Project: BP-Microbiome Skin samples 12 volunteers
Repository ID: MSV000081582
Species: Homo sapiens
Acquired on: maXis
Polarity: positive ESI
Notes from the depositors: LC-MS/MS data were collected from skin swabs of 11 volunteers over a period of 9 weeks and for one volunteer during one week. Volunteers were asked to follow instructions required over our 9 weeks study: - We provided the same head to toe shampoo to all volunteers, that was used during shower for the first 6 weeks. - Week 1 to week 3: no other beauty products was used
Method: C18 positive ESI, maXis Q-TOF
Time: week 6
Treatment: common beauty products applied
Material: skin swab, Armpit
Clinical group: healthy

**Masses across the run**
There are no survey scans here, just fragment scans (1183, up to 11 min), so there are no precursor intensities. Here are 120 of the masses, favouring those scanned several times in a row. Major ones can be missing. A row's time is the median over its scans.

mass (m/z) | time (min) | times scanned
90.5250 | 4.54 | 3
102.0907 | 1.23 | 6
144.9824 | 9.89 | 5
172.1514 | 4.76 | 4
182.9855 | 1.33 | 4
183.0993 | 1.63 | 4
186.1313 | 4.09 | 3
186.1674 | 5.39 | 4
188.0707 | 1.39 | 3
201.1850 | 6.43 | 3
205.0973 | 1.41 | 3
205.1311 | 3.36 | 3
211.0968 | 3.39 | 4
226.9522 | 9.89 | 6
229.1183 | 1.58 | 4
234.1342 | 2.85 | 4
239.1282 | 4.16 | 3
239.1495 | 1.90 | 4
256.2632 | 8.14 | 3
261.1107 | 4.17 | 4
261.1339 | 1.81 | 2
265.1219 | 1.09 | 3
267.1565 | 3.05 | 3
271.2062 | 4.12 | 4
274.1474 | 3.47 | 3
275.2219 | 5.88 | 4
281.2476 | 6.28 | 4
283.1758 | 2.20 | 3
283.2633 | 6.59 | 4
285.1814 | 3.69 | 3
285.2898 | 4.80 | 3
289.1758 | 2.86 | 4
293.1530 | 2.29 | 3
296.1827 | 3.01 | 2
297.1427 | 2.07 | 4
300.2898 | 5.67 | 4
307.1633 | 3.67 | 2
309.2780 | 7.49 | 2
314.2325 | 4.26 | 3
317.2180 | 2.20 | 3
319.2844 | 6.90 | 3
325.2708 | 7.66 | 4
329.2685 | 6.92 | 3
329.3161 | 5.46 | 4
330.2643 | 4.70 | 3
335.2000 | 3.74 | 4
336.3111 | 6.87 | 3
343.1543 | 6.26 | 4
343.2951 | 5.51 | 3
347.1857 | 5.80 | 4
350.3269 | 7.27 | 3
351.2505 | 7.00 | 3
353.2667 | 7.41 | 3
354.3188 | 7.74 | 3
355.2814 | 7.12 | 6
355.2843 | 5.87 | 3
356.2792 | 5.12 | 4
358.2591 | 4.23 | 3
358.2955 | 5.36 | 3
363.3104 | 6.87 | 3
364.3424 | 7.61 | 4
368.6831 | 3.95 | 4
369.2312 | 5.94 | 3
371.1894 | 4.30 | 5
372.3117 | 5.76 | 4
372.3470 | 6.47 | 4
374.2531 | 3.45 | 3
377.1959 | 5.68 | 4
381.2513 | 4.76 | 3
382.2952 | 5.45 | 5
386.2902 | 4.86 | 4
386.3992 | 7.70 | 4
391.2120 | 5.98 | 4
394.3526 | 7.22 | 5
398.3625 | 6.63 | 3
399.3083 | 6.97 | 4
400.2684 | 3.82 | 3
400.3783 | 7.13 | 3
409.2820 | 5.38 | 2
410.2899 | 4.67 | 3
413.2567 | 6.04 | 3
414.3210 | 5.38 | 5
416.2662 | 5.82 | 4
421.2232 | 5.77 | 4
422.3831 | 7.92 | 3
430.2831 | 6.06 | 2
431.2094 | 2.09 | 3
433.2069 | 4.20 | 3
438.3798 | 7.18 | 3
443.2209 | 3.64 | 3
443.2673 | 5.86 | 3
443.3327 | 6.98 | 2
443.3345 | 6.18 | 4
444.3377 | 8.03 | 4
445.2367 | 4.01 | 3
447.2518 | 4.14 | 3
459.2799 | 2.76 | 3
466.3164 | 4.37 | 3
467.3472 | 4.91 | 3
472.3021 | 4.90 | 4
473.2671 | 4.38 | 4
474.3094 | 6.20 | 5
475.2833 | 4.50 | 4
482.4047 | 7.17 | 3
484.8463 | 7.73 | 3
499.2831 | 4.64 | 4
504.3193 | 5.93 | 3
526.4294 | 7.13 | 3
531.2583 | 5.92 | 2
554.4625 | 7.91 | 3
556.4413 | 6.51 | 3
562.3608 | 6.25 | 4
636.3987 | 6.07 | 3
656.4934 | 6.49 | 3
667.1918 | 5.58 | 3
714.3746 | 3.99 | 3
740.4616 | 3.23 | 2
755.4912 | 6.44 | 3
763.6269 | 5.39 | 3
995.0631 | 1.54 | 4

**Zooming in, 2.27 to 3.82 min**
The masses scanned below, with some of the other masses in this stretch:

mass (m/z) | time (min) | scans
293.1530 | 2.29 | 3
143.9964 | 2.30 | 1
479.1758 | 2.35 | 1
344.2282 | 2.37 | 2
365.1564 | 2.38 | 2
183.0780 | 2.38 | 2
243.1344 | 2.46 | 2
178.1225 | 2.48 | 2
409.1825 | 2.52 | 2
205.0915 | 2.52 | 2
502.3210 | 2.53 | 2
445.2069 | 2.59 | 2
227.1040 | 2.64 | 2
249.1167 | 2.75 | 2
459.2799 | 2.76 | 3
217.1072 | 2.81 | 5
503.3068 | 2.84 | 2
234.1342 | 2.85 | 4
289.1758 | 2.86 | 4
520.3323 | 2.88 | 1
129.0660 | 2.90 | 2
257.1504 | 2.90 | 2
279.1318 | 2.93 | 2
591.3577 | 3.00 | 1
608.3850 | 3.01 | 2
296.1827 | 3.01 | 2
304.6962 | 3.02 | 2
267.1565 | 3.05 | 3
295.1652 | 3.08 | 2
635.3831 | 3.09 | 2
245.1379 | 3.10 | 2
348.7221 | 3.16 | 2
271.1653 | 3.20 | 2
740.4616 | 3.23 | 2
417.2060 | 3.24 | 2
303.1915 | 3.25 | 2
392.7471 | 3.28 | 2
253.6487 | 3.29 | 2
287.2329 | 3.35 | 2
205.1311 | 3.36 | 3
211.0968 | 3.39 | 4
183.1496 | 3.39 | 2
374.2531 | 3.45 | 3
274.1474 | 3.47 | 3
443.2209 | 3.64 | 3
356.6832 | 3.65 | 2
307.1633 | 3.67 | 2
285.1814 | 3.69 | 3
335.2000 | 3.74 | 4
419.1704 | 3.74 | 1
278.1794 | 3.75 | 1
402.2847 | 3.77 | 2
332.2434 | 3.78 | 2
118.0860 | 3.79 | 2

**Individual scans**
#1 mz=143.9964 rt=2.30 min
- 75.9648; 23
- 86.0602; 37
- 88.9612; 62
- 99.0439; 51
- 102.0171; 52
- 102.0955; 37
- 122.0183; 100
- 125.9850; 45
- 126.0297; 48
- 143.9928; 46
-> Neutral losses: H2O to 125.9850.

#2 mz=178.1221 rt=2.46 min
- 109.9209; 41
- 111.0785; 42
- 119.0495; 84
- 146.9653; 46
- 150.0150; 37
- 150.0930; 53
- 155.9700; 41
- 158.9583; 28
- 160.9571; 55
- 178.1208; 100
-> Best ion formula, uncertain: C11H16NO+.

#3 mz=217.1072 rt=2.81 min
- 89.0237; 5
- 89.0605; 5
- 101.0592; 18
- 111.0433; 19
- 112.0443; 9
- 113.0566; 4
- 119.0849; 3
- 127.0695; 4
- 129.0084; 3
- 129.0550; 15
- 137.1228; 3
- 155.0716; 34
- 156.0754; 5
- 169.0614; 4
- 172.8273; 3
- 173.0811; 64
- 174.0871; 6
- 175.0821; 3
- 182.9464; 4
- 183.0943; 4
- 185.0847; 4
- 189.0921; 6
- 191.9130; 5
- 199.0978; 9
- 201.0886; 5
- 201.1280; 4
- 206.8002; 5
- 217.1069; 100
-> The ion is C10H17O5+. Estimated probability 0.99.
Peak formulas, by exact mass: m/z 89.0237 C3H5O3+ | m/z 89.0605 C4H9O2+ | m/z 101.0592 C5H9O2+ | m/z 111.0433 C6H7O2+ | m/z 119.0849 C9H11+ | m/z 129.0550 C6H9O3+ loss of C4H8O2 | m/z 155.0716 C8H11O3+ loss of C2H6O2 | m/z 173.0811 C8H13O4+ loss of C2H4O | m/z 199.0978 C10H15O4+ loss of H2O | m/z 217.1069 C10H17O5+ precursor

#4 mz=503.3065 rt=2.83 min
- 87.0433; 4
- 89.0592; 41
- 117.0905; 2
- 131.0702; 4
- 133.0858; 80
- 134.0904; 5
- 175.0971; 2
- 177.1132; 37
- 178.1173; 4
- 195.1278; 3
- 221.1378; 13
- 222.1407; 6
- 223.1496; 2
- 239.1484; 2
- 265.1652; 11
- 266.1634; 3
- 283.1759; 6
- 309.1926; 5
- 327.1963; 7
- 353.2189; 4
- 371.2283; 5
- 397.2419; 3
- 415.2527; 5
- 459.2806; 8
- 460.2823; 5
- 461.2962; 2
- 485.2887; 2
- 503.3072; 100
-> Level 3: C22H46O12 | [M+H]+ | undecaethylene glycol or isomer | OCCOCCOCCOCCOCCOCCOCCOCCOCCOCCOCCO. Belongs to Organic oxygen compounds / Organooxygen compounds.
Peak formulas, by exact mass: m/z 87.0433 C4H7O2+ | m/z 89.0592 C4H9O2+ | m/z 117.0905 C6H13O2+ | m/z 131.0702 C6H11O3+ | m/z 133.0858 C6H13O3+ | m/z 175.0971 C8H15O4+ | m/z 177.1132 C8H17O4+ | m/z 221.1378 C10H21O5+ | m/z 239.1484 C10H23O6+ | m/z 265.1652 C12H25O6+ | m/z 283.1759 C12H27O7+ | m/z 459.2806 C20H43O11+ loss of C2H4O | m/z 503.3072 C22H47O12+ precursor

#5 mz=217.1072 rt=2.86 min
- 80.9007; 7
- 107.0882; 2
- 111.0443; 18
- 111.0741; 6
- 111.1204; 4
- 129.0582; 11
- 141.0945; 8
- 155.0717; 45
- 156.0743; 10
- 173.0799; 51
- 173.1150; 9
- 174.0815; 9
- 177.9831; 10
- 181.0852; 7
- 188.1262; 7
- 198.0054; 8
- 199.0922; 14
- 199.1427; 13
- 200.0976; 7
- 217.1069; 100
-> The ion is C10H17O5+. A better scan would help confirm this.

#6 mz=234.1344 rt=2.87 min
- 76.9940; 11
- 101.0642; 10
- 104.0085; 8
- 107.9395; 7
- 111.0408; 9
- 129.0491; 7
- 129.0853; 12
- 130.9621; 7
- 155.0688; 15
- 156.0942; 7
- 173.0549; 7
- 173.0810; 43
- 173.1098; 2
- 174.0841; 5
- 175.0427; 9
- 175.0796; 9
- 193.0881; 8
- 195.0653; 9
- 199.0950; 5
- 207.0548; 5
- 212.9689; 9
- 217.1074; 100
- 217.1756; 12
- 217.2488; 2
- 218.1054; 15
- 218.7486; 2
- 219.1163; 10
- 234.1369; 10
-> Tentatively Lactone G (AA-DEG), O=C1CCCCC(=O)OCCOCCO1 (C10H16O5, [M+NH4]+). A better scan would help confirm this. Estimated probability 0.60.
Peak formulas, by exact mass: m/z 155.0688 C8H11O3+ | m/z 173.0810 C8H13O4+ loss of C2H7NO | m/z 199.0950 C10H15O4+ loss of H2O + NH3 | m/z 217.1074 C10H17O5+ loss of NH3
Candidates for C10H16O5 [M+NH4]+, with the chance of each: Lactone G (AA-DEG), O=C1CCCCC(=O)OCCOCCO1: 0.60 | 6-(2-ethenoxyethoxy)-6-oxohexanoic acid, C=COCCOC(=O)CCCCC(=O)O: 0.03 | not listed: 0.37

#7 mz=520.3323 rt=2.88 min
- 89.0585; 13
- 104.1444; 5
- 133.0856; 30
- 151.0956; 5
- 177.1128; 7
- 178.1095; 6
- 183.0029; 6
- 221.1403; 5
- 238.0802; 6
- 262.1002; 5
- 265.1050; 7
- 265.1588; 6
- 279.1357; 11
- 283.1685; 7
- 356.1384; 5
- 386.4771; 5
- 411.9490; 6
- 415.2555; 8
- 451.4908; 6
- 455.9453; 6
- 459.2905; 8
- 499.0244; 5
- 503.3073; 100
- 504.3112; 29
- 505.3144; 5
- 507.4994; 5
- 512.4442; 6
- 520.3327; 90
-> Appears at about the same time as scan 4, and together they fit one molecule, C22H46O12, as [M+H]+ there and [M+NH4]+ here. [M+NH4]+ of C22H46O12; probably undecaethylene glycol, OCCOCCOCCOCCOCCOCCOCCOCCOCCOCCOCCO or a near isomer. Estimated probability 0.75.
Peak formulas, by exact mass: m/z 89.0585 C4H9O2+ | m/z 133.0856 C6H13O3+ | m/z 151.0956 C6H15O4+ | m/z 177.1128 C8H17O4+ | m/z 265.1050 C14H17O5+ | m/z 265.1588 C19H21O+ | m/z 279.1357 C19H19O2+ | m/z 283.1685 C19H23O2+ | m/z 415.2555 C18H39O10+ | m/z 503.3073 C22H47O12+ loss of NH3 | m/z 520.3327 C22H50NO12+ precursor
Candidates for C22H46O12 [M+NH4]+, with the chance of each: undecaethylene glycol, OCCOCCOCCOCCOCCOCCOCCOCCOCCOCCOCCO: 0.43 | not listed: 0.57

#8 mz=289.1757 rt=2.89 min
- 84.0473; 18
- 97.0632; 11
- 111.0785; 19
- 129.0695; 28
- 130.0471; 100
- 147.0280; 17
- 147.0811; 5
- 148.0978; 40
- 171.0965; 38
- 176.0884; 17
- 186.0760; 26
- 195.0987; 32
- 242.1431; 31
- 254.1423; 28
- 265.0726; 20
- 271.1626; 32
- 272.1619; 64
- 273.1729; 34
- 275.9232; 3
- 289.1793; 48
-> The ion is C13H25N2O5+. A better scan would help confirm this.

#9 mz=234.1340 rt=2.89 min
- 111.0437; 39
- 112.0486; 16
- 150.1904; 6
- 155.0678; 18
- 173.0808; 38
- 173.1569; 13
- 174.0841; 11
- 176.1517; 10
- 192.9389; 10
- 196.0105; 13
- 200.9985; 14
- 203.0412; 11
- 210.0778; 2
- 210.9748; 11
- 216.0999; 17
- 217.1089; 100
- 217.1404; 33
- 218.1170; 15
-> Best ion formula, uncertain: C10H20NO5+.

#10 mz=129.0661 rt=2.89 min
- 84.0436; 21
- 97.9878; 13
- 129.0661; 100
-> Ion C5H9N2O2+, likely [M+H]+ of C5H8N2O2; structure open. A better scan would help confirm this. Estimated probability 0.83.
Peak formulas, by exact mass: m/z 84.0436 C4H6NO+ loss of CH3NO | m/z 129.0661 C5H9N2O2+ precursor
Candidates for C5H8N2O2 [M+H]+, with the chance of each: 4-formamidobut-2-enamide, NC(=O)C=CCNC=O: 0.14 | pyroglutamine, NC1CCC(=O)NC1=O: 0.10 | 3-(3-oxoaziridin-2-yl)propanamide, NC(=O)CCC1NC1=O: 0.06 | not listed: 0.70

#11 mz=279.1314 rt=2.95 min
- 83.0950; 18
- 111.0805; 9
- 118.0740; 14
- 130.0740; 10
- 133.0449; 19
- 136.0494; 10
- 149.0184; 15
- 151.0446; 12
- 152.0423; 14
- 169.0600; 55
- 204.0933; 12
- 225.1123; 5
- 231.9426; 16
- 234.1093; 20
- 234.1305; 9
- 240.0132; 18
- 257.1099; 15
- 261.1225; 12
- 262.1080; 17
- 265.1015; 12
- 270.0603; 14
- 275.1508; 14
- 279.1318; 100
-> The ion is C12H20N2NaO4+. A better scan would help confirm this.

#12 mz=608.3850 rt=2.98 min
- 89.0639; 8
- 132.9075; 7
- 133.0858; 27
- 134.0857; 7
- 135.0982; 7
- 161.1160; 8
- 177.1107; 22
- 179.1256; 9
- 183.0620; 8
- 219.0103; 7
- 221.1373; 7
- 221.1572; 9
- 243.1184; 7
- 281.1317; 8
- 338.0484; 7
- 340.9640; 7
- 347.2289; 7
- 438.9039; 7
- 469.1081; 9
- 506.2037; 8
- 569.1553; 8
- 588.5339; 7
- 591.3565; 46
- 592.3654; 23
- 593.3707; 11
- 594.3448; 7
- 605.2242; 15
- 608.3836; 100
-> [M+NH4]+ of C26H54O14; a weak lead is HO-PEG13-OH, OCCOCCOCCOCCOCCOCCOCCOCCOCCOCCOCCOCCOCCO or something close to it.

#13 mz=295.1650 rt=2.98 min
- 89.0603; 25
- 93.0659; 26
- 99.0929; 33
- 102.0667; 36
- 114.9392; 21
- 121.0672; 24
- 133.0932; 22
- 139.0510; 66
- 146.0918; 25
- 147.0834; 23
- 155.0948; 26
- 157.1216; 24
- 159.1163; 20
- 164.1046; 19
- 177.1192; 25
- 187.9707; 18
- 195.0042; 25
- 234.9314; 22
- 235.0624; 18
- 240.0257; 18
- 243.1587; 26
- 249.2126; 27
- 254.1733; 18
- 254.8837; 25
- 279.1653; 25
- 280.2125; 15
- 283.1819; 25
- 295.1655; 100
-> Fragments with one fitting formula: 99.0929 C5H11N2+, 89.0603 C4H9O2+. Tentative formulas, best first: C15H23N2O4+ 0.11.

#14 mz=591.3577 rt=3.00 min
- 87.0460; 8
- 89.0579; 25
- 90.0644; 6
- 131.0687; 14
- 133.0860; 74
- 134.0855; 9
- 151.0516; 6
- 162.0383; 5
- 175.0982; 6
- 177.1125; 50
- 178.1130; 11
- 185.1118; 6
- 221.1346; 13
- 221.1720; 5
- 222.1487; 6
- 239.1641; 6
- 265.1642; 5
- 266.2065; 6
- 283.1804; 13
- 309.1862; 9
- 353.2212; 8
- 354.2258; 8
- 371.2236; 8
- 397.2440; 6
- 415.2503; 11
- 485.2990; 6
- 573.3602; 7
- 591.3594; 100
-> Comes out with scan 12, and the two masses fit one molecule, C26H54O14, as [M+NH4]+ there and [M+H]+ here. [M+H]+ of C26H54O14, probably HO-PEG13-OH, OCCOCCOCCOCCOCCOCCOCCOCCOCCOCCOCCOCCOCCO. A better scan would help confirm this. Estimated probability 0.78.
Peak formulas, by exact mass: m/z 131.0687 C6H11O3+ | m/z 133.0860 C6H13O3+ (piece *CCOCCOCCO) | m/z 177.1125 C8H17O4+ (piece *CCOCCOCCOCCO) | m/z 239.1641 C14H23O3+ | m/z 265.1642 C12H25O6+ (piece *CCOCCOCCOCCOCCOCCO) | m/z 309.1862 C21H25O2+ | m/z 397.2440 C18H37O9+ (piece *CCOCCOCCOCCOCCOCCOCCOCCOCCO) | m/z 415.2503 C18H39O10+ (piece *OCCOCCOCCOCCOCCOCCOCCOCCOCCO) | m/z 485.2990 C22H45O11+ (piece *CCOCCOCCOCCOCCOCCOCCOCCOCCOCCOCCO) | m/z 591.3594 C26H55O14+ precursor
Candidates for C26H54O14 [M+H]+, with the chance of each: HO-PEG13-OH, OCCOCCOCCOCCOCCOCCOCCOCCOCCOCCOCCOCCOCCO: 0.78 | not listed: 0.22

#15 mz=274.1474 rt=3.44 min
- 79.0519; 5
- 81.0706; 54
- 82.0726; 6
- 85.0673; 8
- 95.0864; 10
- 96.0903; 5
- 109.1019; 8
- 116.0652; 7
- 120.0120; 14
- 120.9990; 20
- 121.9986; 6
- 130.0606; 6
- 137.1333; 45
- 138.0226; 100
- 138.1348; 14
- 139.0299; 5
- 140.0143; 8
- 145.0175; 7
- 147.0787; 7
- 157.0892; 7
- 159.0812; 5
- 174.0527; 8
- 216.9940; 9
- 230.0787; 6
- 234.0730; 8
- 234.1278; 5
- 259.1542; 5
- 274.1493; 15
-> Ion C13H24NO3S+, likely [M+H]+ of C13H23NO3S; structure open. Estimated probability 0.94.
Peak formulas, by exact mass: m/z 81.0706 C6H9+ | m/z 95.0864 C7H11+ | m/z 109.1019 C8H13+ | m/z 120.0120 C3H6NO2S+ | m/z 137.1333 C10H17+ | m/z 138.0226 C3H8NO3S+ | m/z 159.0812 C11H11O+ | m/z 274.1493 C13H24NO3S+ precursor
Candidates for C13H23NO3S [M+H]+, with the chance of each: CC1(C)C2CCC1(C)C(NC(=O)CS(C)(=O)=O)C2 (in silico): 0.14 | not listed: 0.86

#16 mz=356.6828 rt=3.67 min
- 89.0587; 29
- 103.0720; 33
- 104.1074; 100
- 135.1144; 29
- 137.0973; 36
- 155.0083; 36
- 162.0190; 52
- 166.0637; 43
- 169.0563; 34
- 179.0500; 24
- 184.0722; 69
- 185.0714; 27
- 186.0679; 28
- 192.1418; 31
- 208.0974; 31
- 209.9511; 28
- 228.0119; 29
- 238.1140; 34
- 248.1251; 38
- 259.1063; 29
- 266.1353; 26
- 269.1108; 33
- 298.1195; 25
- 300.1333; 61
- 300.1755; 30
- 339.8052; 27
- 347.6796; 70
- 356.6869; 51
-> Fragments with one fitting formula: 137.0973 C9H13O+, 104.1074 C5H14NO+, 89.0587 C4H9O2+.

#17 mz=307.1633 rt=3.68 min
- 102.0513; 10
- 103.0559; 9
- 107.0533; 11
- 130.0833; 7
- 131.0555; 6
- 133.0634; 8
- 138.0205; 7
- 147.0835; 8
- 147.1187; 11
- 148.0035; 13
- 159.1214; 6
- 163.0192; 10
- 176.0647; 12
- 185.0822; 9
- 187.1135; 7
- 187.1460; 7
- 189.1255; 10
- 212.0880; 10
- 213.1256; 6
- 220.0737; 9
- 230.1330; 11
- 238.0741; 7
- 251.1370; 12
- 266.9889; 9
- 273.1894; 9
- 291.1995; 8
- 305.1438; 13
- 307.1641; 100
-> The ion is C14H24N2NaO4+. Another ion of the same compound would help confirm this.

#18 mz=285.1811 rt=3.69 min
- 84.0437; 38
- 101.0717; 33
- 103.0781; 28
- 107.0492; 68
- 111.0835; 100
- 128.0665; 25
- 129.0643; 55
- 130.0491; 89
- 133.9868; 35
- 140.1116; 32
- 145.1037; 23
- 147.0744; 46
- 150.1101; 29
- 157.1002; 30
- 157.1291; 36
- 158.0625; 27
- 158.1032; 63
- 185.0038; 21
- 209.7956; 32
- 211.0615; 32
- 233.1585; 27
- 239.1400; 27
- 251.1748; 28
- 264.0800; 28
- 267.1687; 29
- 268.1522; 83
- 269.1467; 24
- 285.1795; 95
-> Ion C14H25N2O4+, likely [M+H]+ of C14H24N2O4; structure open.

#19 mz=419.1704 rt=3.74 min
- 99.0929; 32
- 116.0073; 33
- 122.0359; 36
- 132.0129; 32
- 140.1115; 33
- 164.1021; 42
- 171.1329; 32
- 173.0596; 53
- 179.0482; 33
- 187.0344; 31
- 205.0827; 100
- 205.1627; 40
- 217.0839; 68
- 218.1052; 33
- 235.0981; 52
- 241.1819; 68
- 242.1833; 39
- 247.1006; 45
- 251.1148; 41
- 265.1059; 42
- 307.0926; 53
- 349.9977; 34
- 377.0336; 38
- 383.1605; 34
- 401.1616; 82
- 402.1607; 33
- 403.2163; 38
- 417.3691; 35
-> The ion is C22H27O8+. Much of the strong signal is not assigned to this ion.

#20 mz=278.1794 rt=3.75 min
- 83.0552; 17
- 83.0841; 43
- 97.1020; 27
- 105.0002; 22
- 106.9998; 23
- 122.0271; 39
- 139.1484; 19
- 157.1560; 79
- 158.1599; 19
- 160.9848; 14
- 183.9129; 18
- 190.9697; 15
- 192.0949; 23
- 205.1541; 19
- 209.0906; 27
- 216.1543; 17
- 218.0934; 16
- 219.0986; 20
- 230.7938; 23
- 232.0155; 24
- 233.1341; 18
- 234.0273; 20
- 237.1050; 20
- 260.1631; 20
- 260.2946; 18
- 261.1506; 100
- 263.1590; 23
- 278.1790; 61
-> The ion is C13H28NO3S+. A better scan would help confirm this. Much of the strong signal is not assigned to this ion.

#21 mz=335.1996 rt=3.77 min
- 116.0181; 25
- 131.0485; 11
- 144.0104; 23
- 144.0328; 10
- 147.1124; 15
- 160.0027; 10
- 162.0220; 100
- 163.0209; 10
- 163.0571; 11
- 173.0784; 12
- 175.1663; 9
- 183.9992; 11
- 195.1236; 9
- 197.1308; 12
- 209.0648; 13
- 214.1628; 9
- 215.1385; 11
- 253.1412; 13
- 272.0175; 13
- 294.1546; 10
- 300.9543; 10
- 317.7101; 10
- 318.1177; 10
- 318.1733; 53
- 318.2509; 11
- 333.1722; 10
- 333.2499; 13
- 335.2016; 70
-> Neutral losses: NH3 to 318.1733. Tentative formulas, best first: C15H31N2O4S+ 0.51. If C15H31N2O4S+: peaks explained: 318.1733 C15H28NO4S+, 215.1385 C10H19N2O3+, 214.1628 C12H24NS+, 163.0571 C10H11S+, 163.0209 C9H7OS+, 162.0220 C5H8NO3S+, 147.1124 C6H15N2O2+, 144.0104 C5H6NO2S+, 131.0485 C9H7O+.

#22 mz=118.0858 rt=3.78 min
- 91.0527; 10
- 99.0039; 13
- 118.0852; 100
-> The ion is C5H12NO2+. A better scan would help confirm this.

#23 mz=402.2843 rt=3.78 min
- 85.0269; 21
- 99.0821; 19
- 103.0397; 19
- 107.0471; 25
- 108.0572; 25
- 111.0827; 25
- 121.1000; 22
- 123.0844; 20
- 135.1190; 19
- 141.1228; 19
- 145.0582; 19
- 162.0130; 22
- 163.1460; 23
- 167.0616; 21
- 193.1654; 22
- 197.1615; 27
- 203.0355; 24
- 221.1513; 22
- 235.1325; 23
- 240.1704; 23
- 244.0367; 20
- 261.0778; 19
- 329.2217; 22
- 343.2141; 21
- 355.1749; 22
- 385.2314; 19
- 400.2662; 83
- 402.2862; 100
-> Best ion formula, uncertain: C21H40NO6+. This spectrum alone may not be enough to confirm it.

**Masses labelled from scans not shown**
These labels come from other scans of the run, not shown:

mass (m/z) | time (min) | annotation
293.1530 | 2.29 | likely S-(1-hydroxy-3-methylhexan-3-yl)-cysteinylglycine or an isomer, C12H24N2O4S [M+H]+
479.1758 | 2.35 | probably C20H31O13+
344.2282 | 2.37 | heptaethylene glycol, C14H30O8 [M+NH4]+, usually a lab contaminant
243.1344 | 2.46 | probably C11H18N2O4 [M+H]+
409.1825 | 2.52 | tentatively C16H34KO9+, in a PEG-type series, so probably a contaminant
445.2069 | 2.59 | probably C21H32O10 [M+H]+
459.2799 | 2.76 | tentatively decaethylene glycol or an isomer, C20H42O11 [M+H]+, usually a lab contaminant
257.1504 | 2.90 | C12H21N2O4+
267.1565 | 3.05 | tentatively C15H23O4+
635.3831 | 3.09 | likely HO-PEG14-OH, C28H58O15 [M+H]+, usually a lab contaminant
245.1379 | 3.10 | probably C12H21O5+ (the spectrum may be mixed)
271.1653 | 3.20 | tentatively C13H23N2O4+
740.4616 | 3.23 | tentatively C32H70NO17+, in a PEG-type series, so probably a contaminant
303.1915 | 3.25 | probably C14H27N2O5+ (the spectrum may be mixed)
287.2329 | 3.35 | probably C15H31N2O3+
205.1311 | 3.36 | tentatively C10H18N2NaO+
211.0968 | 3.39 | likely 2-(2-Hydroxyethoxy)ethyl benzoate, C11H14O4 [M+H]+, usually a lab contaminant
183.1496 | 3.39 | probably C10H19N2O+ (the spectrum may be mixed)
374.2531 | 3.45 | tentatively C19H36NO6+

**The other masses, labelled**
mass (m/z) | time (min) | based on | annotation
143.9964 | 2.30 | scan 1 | unlabelled
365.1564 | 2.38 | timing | probably [M+K]+ of the molecule that gives 344.2282 (heptaethylene glycol), usually a lab contaminant
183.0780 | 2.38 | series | likely an ethoxylated polymer, in a series 44.026 Da apart in neutral mass
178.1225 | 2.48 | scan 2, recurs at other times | tentatively C11H16NO+ (perhaps background, or a peak's tail)
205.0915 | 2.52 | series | likely an ethoxylated polymer, in a series 44.026 Da apart in neutral mass
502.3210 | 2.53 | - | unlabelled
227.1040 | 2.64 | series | likely an ethoxylated polymer, in a series 44.026 Da apart in neutral mass
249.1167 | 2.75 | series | likely an ethoxylated polymer, in a series 44.026 Da apart in neutral mass
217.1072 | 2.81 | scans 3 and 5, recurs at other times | C10H17O5+ (perhaps background, or a peak's tail)
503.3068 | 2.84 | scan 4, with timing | probably [M+H]+ of the molecule that gives 520.3323 (likely undecaethylene glycol or an isomer), usually a lab contaminant
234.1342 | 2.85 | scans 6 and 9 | tentatively Lactone G (AA-DEG), C10H16O5 [M+NH4]+, usually a lab contaminant
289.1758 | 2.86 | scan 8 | probably C13H25N2O5+
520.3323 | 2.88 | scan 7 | likely undecaethylene glycol or an isomer, C22H46O12 [M+NH4]+, usually a lab contaminant
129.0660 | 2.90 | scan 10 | probably C5H8N2O2 [M+H]+
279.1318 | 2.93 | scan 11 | probably C12H20N2NaO4+
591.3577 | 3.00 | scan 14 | likely HO-PEG13-OH, C26H54O14 [M+H]+, usually a lab contaminant
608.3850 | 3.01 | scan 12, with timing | probably [M+NH4]+ of the molecule that gives 591.3577 (likely HO-PEG13-OH), usually a lab contaminant
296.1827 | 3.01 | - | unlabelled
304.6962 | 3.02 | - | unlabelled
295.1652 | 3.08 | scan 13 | unlabelled
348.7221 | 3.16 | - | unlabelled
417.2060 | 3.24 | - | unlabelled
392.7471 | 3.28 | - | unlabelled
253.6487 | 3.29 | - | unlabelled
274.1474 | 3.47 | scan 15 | probably C13H23NO3S [M+H]+
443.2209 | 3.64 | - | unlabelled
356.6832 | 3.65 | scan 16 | unlabelled
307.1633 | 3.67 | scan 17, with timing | probably [M+Na]+ of the molecule that gives 285.1814 (C14H24N2O4)
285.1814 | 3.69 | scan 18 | probably C14H24N2O4 [M+H]+
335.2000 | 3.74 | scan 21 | unlabelled
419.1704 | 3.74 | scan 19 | probably C22H27O8+ (the spectrum may be mixed)
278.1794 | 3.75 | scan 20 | probably C13H28NO3S+ (the spectrum may be mixed)
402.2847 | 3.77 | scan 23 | tentatively C21H40NO6+
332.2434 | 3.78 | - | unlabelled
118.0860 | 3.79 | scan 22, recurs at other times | probably C5H12NO2+ (perhaps background, or a peak's tail)

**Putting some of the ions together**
- At 2.37 min, 2 masses probably come from one molecule, heptaethylene glycol (C14H30O8), usually a lab contaminant: 344.2282 [M+NH4]+ and 365.1564 [M+K]+.
- At 2.88 min, 2 masses probably come from one molecule, likely undecaethylene glycol or an isomer (C22H46O12), usually a lab contaminant: 520.3323 [M+NH4]+ and 503.3068 [M+H]+.
- At 3.00 min, 2 masses probably come from one molecule, likely HO-PEG13-OH (C26H54O14), usually a lab contaminant: 591.3577 [M+H]+ and 608.3850 [M+NH4]+.
- At 3.69 min, 2 masses probably come from one molecule, C14H24N2O4: 285.1814 [M+H]+ and 307.1633 [M+Na]+.